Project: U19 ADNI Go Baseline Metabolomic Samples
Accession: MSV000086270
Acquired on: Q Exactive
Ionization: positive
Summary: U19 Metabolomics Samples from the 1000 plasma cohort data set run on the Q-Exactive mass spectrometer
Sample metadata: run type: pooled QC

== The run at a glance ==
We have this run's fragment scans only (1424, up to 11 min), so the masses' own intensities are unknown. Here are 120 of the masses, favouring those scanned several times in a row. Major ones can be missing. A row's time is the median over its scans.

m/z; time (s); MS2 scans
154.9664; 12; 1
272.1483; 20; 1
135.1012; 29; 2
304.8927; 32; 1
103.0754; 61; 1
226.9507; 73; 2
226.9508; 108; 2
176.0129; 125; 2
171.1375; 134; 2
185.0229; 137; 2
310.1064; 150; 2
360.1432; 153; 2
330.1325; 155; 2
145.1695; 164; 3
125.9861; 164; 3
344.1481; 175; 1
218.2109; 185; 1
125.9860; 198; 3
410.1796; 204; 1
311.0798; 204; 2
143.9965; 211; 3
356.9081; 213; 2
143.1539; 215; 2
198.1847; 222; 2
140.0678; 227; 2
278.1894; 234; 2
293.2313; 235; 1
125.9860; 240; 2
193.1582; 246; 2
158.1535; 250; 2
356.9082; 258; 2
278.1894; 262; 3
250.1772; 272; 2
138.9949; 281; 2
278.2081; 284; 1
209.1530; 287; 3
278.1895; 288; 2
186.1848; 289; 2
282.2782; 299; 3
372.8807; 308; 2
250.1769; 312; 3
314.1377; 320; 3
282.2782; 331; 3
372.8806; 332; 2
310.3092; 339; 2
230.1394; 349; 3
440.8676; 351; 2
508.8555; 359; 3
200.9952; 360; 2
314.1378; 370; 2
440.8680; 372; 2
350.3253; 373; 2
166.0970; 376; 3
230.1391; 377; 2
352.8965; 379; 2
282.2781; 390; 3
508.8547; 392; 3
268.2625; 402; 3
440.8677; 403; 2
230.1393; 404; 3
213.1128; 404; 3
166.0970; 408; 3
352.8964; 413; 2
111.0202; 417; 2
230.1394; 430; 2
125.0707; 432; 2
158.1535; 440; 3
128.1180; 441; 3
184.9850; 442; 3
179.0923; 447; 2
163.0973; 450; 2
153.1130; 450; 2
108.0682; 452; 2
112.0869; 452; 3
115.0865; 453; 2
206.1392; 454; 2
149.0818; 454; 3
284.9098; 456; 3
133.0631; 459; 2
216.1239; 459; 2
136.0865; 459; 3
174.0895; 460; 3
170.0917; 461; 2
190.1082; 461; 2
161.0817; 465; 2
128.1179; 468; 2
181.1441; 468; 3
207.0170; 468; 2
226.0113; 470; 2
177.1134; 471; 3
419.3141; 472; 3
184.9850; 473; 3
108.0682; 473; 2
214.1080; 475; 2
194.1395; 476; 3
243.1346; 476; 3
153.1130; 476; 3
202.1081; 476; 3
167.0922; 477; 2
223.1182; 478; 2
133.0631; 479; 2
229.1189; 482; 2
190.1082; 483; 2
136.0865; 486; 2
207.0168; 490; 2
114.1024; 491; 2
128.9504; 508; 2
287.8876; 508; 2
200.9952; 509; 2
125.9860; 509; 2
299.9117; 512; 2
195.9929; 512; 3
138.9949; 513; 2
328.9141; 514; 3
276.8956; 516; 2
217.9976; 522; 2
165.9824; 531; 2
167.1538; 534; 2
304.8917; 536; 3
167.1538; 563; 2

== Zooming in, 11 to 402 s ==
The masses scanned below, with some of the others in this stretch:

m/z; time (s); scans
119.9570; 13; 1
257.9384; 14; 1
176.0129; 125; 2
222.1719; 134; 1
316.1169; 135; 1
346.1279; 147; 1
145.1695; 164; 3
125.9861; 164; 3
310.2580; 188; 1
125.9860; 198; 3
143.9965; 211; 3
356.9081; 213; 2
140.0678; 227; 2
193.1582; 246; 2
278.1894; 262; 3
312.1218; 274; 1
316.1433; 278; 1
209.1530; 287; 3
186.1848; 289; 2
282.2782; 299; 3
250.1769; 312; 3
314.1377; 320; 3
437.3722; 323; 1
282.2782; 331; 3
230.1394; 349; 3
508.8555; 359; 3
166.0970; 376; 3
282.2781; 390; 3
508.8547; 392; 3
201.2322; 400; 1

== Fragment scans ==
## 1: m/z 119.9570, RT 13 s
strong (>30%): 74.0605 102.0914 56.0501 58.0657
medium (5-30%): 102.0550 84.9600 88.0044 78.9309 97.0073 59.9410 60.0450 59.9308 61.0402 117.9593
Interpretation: Not annotated.

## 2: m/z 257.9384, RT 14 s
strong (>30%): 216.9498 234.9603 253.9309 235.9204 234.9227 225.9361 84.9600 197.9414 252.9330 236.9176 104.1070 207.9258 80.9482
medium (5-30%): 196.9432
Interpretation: Likely inorganic or metal-containing ion. Confidence 0.65.

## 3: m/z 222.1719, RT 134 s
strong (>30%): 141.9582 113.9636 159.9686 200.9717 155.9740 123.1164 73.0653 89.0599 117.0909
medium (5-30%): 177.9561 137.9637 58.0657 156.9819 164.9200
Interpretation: Low-mass fragments fit 89.0599 C4H9O2+. Commonly read as 89.0599 (polyethylene glycol unit), though other structures fit.

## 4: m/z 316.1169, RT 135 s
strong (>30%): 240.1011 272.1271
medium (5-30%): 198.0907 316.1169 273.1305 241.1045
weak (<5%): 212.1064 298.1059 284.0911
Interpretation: Tentative composition C17H18NO5+. Confidence 0.52.
Peaks:
m/z 316.1169 precursor
m/z 272.1271 C16H18NO3+ (CO2 lost)
m/z 240.1011 C15H14NO2+ (C2H4O3 lost)
m/z 212.1064 C14H14NO+ (C3H4O4 lost)
m/z 198.0907 C13H12NO+ (C4H6O4 lost)

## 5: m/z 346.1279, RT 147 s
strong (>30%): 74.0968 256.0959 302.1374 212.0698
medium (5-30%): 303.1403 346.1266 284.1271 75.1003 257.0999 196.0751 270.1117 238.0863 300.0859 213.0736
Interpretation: Tentative composition C18H20NO6+. Confidence 0.73.
Peaks:
m/z 346.1266 precursor
m/z 300.0859 C16H14NO5+ (C2H6O lost)
m/z 284.1271 C17H18NO3+ (CH2O3 lost)
m/z 270.1117 C16H16NO3+ (C2H4O3 lost)
m/z 256.0959 C15H14NO3+ (C3H6O3 lost)
m/z 238.0863 C15H12NO2+ (C3H8O4 lost)
m/z 212.0698 C13H10NO2+ (C5H10O4 lost)
m/z 196.0751 C13H10NO+ (C5H10O5 lost)
m/z 74.0968 C4H12N+

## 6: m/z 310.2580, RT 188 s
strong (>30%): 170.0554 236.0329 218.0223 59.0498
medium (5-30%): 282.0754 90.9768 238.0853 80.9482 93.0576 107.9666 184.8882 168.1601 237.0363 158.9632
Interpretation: Unassigned.

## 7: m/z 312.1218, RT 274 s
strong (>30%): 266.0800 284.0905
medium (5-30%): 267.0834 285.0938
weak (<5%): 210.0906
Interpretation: Ion formula C18H18NO4+; adduct and structure open.

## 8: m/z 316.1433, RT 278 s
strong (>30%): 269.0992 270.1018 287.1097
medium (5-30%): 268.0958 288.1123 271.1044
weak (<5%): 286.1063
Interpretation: Mass differences fit C2H4 to 288.1123, C2H6O to 270.1018.

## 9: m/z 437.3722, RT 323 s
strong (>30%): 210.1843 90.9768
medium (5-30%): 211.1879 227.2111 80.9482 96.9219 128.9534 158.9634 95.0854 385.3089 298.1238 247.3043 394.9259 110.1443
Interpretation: Tentative composition C26H49N2O3+. Much of the strong signal is not assigned to this ion.

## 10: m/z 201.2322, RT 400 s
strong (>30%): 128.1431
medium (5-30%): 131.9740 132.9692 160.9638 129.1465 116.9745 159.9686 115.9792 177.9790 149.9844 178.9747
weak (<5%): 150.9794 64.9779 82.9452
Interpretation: C12H29N2+; most likely C12H28N2 as [M+H]+. No structure assigned. Confidence 0.81. Likely class: Organonitrogen compounds.
Candidates for C12H28N2 [M+H]+, with the chance of each:
N,N,N',N'-tetraethylbutane-1,4-diamine, CCN(CC)CCCCN(CC)CC (10%)
something else (90%)
Peaks:
m/z 128.1431 C8H18N+ (C4H11N lost)

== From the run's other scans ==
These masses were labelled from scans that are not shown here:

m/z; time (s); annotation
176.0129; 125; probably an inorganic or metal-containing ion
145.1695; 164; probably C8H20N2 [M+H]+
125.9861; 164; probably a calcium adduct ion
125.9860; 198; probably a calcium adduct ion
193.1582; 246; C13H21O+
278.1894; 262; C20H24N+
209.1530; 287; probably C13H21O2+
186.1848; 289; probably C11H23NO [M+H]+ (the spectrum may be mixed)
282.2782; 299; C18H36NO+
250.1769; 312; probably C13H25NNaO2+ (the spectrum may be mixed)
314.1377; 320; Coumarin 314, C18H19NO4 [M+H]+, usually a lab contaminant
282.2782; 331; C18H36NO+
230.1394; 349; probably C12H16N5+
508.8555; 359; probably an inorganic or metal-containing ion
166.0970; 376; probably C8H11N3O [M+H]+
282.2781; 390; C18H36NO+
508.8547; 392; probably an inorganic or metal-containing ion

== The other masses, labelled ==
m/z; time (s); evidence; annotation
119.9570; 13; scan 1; unknown
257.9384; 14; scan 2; probably an inorganic or metal-containing ion
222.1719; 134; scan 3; unknown
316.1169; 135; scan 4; tentatively C17H18NO5+
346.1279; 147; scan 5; tentatively C18H20NO6+
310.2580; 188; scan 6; unknown
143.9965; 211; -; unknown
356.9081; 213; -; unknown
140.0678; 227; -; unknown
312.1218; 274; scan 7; probably C18H18NO4+
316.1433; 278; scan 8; unknown
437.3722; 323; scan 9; tentatively C26H49N2O3+ (the spectrum may be mixed)
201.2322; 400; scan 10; probably C12H28N2 [M+H]+